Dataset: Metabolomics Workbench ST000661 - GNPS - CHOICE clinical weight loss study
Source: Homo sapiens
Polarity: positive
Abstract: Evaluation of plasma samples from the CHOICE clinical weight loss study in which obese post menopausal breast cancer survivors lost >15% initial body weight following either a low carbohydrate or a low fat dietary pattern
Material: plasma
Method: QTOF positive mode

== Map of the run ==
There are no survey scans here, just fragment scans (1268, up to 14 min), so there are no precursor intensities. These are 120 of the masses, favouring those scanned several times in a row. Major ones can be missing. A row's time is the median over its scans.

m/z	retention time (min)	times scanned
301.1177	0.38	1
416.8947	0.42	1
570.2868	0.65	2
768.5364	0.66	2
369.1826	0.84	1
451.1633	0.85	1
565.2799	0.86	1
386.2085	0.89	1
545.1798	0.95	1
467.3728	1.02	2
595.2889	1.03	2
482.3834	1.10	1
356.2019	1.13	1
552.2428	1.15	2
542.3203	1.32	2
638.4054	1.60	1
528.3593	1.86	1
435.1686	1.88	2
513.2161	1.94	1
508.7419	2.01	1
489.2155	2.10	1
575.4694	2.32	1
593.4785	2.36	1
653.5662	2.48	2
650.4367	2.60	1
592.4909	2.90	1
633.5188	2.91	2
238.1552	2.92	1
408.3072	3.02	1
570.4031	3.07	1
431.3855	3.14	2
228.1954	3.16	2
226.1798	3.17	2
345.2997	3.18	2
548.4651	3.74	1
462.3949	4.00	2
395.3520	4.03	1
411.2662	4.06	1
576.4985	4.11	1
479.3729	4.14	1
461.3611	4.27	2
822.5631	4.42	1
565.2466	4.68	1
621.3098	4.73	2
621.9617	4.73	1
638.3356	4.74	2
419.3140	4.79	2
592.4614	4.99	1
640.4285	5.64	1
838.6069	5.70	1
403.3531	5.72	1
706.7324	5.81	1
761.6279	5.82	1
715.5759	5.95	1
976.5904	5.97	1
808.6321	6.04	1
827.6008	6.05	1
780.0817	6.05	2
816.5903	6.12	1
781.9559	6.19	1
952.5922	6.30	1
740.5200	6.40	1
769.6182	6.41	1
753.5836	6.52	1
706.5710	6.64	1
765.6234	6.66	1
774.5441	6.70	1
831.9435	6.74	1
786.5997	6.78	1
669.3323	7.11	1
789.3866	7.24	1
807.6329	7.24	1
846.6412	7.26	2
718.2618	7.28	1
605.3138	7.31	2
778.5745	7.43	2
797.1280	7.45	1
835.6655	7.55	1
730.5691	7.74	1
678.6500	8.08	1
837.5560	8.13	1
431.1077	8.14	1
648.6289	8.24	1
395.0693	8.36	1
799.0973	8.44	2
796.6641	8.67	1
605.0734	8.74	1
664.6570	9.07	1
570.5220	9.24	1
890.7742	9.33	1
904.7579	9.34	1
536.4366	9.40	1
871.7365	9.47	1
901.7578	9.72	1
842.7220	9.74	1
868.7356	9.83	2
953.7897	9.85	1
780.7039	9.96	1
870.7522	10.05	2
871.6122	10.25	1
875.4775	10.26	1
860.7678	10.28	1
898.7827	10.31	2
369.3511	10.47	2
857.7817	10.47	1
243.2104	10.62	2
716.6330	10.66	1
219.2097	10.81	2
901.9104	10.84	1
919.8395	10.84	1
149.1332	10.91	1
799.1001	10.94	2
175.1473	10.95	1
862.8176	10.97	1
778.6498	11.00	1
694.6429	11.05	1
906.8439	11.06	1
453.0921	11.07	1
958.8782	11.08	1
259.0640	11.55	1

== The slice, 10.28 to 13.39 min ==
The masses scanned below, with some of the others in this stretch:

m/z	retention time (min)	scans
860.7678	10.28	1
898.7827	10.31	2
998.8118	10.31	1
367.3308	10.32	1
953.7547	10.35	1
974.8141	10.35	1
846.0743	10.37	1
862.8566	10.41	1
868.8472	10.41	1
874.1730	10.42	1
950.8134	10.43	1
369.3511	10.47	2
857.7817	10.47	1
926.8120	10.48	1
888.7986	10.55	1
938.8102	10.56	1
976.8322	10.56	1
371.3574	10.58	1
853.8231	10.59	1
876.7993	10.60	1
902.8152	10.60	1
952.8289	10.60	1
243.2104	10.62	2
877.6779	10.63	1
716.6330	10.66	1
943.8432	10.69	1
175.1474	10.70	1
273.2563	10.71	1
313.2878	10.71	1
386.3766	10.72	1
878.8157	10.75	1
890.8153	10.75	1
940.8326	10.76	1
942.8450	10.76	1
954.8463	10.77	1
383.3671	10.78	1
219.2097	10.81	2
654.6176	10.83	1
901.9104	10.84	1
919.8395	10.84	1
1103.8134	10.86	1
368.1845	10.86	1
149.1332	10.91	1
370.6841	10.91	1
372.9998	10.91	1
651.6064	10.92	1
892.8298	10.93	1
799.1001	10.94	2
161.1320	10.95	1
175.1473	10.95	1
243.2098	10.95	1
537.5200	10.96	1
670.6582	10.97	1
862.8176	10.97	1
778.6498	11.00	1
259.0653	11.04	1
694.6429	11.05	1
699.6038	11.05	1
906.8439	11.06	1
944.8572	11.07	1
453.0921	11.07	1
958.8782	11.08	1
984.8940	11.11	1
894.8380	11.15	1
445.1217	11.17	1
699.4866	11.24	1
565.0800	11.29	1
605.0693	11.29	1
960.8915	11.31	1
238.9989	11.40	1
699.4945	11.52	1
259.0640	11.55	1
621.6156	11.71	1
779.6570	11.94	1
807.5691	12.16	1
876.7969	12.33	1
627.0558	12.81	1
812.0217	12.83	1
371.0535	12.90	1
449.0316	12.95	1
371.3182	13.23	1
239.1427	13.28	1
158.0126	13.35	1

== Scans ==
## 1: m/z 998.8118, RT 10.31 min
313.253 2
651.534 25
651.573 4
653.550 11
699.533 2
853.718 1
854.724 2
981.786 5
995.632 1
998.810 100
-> Fragment formulas: 854.724 C54H96NO6+, 699.533 C47H71O4+, 653.550 C43H73O4+, 651.573 C44H75O3+, 651.534 C43H71O4+, 313.253 C22H33O+. [M+NH4]+ of TG 62:11, C65H104O6 (rule-based lipid annotation).

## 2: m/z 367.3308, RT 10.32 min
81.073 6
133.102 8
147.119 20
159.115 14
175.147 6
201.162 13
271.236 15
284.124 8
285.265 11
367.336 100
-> Low-mass fragments fit 133.102 C10H13+.

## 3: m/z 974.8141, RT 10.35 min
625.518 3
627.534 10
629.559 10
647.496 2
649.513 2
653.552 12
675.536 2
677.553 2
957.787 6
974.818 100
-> Ion formula C63H108NO6+; adduct and structure open. (p = 0.99) Likely class: Glycerolipids.

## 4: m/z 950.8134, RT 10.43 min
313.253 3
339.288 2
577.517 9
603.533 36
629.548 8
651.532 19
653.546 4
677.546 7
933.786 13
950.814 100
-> Fragment formulas: 651.532 C43H71O4+, 603.533 C39H71O4+, 577.517 C37H69O4+. [M+NH4]+ of TG 58:7, C61H104O6 (rule-based lipid annotation). Sum composition; the individual chains are not resolved.

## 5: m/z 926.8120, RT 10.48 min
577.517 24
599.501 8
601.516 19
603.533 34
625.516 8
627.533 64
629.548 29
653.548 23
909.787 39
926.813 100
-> Level 3: TG 56:5 | C59H104O6 | [M+NH4]+.

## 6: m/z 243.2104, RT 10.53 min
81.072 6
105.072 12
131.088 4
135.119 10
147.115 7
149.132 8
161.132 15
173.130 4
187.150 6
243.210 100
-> Ion formula C18H27+; adduct and structure open. This scan alone may not settle the call.

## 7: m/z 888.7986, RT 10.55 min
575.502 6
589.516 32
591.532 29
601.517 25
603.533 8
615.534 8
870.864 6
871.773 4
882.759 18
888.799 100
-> triacylglycerol; TG 53:3; C56H102O6; [M+NH4]+.

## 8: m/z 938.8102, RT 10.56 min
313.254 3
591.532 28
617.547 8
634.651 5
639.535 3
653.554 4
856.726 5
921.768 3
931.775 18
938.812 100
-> Lipid: TG 57:6 (C60H104O6, [M+NH4]+). Only the total of carbons and double bonds is known.

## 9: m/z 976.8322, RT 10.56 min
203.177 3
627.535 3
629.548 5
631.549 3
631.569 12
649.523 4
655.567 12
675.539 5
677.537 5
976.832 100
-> Ion formula C63H110NO6+; adduct and structure open. (p = 0.98)

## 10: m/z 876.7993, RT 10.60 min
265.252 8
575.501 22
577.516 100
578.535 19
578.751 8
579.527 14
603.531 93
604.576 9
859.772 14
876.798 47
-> Assigned product ions: 859.772 C55H103O6+, 575.501 C37H67O4+, 265.252 C18H33O+. Lipid: TG 52:2 (C55H102O6, [M+NH4]+). Sum composition; the individual chains are not resolved.

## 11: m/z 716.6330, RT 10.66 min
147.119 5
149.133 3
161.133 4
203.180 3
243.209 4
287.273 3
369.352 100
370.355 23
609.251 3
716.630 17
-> CE 22:5, C49H78O2, [M+NH4]+; cholesteryl ester by its class-specific fragments.

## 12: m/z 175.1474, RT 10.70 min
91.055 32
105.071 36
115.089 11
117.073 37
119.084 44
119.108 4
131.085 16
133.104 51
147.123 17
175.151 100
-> Low-mass fragments fit 105.071 C8H9+.

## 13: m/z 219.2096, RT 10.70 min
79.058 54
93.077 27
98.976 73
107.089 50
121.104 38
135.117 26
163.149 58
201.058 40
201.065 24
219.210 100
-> Ion formula probably C16H27+. This scan alone may not settle the call. Much of the strong signal is not assigned to this ion.

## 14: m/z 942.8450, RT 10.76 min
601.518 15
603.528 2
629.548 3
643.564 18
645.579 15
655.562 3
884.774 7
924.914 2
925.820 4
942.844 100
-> Peaks explained: 884.774 C56H102NO6+, 643.564 C42H75O4+, 601.518 C39H69O4+. Ion formula C60H112NO6+; adduct and structure open. (p = 0.98) Likely class: Glycerolipids.

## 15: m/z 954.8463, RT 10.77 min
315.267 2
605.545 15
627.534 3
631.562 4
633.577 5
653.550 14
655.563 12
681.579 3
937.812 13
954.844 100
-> Ion formula C61H112NO6+; adduct and structure open. This scan alone may not settle the call.

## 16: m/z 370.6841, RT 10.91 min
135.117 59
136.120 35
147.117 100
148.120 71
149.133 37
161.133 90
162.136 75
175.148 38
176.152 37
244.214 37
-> Low-mass fragments fit 161.133 C12H17+, 149.133 C11H17+, 147.117 C11H15+, 135.117 C10H15+.

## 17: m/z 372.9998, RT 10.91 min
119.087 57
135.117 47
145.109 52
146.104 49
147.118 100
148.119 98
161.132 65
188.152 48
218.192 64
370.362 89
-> Low-mass fragments fit 135.117 C10H15+.

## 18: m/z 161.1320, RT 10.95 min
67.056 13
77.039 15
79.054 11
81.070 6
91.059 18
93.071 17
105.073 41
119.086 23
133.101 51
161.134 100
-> Losses from the precursor: C2H4 to 133.101, C3H6 to 119.086, C5H8 to 93.071. Low-mass fragments fit 133.101 C10H13+, 119.086 C9H11+, 93.071 C7H9+, 79.054 C6H7+, 77.039 C6H5+.

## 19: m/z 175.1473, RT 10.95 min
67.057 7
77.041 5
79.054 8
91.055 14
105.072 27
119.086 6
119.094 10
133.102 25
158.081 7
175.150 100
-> Losses from the precursor: C3H6 to 133.102, C4H8 to 119.086. Low-mass fragments fit 133.102 C10H13+, 119.086 C9H11+, 91.055 C7H7+, 79.054 C6H7+. Commonly read as 91.055 (benzyl or tropylium), though other structures fit.

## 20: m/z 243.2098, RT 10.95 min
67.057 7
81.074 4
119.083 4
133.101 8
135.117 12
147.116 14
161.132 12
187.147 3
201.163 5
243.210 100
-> Losses from the precursor: C3H6 to 201.163, C4H8 to 187.147. Ion formula probably C18H27+. This scan alone may not settle the call.

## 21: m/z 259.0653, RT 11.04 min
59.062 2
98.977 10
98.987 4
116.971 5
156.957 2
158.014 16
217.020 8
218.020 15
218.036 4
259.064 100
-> Likely iron adduct ion: FeC13H17NO+. (p = 0.67)

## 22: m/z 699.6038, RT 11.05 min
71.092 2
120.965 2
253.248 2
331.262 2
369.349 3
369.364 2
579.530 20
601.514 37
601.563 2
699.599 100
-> Reads as inorganic or metal-containing ion. (p = 0.80)

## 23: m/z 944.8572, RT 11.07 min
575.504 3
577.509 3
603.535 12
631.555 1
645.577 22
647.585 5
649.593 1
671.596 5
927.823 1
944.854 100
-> Level 4: C60H114NO6+.

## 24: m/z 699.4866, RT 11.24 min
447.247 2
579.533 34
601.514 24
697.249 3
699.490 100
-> Losses from the precursor: H3PO4 to 601.514. Ion C37H73NaO8P+, likely [M+Na]+ of C37H73O8P; structure open. (p = 0.80) Likely class: Glycerophospholipids.

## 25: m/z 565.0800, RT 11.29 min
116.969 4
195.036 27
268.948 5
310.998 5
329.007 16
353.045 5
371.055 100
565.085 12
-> Ranked ion formulas (unconfirmed): C16H27N2O16P2+ 0.10.

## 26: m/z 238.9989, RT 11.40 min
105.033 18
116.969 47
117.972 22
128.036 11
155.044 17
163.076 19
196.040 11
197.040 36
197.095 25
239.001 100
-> Not annotated.

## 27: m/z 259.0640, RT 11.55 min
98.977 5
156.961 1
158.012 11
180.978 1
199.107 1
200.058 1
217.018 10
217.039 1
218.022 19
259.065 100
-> Likely iron adduct ion: FeC13H17NO+. (p = 0.67)

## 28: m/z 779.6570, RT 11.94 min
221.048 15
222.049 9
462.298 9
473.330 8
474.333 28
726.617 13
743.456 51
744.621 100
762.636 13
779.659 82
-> Losses from the precursor: NH3 to 762.636, H2O + NH3 to 744.621.

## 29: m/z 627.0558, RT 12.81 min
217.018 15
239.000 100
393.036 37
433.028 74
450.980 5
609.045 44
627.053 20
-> Best formula C19H22F3O18P as [M+H]+; not identified further.

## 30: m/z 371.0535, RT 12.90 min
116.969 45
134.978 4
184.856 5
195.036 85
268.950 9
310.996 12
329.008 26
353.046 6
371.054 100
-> Reads as metal adduct ion. (p = 0.78)

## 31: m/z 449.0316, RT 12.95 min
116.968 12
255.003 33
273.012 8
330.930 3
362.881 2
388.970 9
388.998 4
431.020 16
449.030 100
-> Reads as inorganic or metal-containing ion. (p = 0.80)

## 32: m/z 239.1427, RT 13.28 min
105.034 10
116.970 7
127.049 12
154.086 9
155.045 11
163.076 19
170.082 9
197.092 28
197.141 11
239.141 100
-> No confident match or formula.

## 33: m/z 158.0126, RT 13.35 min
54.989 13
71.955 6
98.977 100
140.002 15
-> Reads as inorganic or metal-containing ion. (p = 0.80)

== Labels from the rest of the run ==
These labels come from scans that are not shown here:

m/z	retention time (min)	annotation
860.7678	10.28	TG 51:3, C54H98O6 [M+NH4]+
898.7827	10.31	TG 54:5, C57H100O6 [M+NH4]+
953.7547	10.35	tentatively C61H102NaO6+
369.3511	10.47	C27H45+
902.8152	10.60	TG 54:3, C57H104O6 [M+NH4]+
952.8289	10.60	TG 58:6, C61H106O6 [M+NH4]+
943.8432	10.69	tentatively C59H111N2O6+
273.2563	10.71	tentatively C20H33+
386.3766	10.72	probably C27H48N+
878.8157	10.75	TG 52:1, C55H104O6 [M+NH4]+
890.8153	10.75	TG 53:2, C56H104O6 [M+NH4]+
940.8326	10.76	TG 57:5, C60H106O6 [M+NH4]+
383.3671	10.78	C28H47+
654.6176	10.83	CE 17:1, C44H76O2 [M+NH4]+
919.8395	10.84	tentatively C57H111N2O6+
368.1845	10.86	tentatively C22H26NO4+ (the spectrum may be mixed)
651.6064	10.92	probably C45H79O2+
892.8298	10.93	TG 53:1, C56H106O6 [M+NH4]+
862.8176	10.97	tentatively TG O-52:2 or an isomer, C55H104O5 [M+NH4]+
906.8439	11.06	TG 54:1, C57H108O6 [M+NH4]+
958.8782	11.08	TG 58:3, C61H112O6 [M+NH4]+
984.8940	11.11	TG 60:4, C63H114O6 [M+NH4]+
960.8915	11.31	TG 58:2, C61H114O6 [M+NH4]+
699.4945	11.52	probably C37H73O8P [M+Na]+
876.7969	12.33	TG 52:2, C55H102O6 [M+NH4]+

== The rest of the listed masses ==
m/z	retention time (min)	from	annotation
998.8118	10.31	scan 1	TG 62:11, C65H104O6 [M+NH4]+
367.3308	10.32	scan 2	unlabelled
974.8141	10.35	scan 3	C63H108NO6+
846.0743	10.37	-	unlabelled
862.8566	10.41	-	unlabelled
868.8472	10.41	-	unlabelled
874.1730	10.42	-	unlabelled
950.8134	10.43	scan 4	TG 58:7, C61H104O6 [M+NH4]+
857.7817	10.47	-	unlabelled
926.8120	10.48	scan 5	TG 56:5, C59H104O6 [M+NH4]+
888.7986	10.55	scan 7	TG 53:3, C56H102O6 [M+NH4]+
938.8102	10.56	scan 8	TG 57:6, C60H104O6 [M+NH4]+
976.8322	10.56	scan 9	C63H110NO6+
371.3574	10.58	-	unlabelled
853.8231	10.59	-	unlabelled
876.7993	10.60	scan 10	TG 52:2, C55H102O6 [M+NH4]+
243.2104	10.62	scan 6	probably C18H27+
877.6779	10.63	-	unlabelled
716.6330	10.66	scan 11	CE 22:5, C49H78O2 [M+NH4]+
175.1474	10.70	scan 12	unlabelled
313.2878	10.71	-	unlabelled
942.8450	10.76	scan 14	C60H112NO6+
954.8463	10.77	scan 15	probably C61H112NO6+
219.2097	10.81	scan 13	tentatively C16H27+ (the spectrum may be mixed)
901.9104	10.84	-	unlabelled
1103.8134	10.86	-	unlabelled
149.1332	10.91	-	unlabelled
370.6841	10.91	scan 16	unlabelled
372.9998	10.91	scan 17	unlabelled
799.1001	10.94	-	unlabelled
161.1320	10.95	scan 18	unlabelled
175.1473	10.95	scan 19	unlabelled
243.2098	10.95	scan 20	tentatively C18H27+
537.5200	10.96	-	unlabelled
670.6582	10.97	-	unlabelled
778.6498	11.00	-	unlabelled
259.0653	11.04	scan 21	probably an iron adduct ion
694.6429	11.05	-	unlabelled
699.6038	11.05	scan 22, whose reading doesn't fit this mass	unlabelled
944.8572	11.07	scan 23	C60H114NO6+
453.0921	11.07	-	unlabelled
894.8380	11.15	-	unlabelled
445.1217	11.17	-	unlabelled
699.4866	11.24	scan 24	probably C37H73O8P [M+Na]+
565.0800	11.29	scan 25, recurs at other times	unlabelled (perhaps background, or a peak's tail)
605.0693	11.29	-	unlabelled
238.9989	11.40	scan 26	unlabelled
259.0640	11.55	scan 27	probably an iron adduct ion
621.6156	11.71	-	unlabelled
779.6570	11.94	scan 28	unlabelled
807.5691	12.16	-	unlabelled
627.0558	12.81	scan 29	probably C19H22F3O18P [M+H]+
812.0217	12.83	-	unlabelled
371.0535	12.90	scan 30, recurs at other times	probably a metal adduct ion (perhaps background, or a peak's tail)
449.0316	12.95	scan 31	probably an inorganic or metal-containing ion
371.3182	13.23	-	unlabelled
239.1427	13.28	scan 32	unlabelled
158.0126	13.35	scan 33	probably an inorganic or metal-containing ion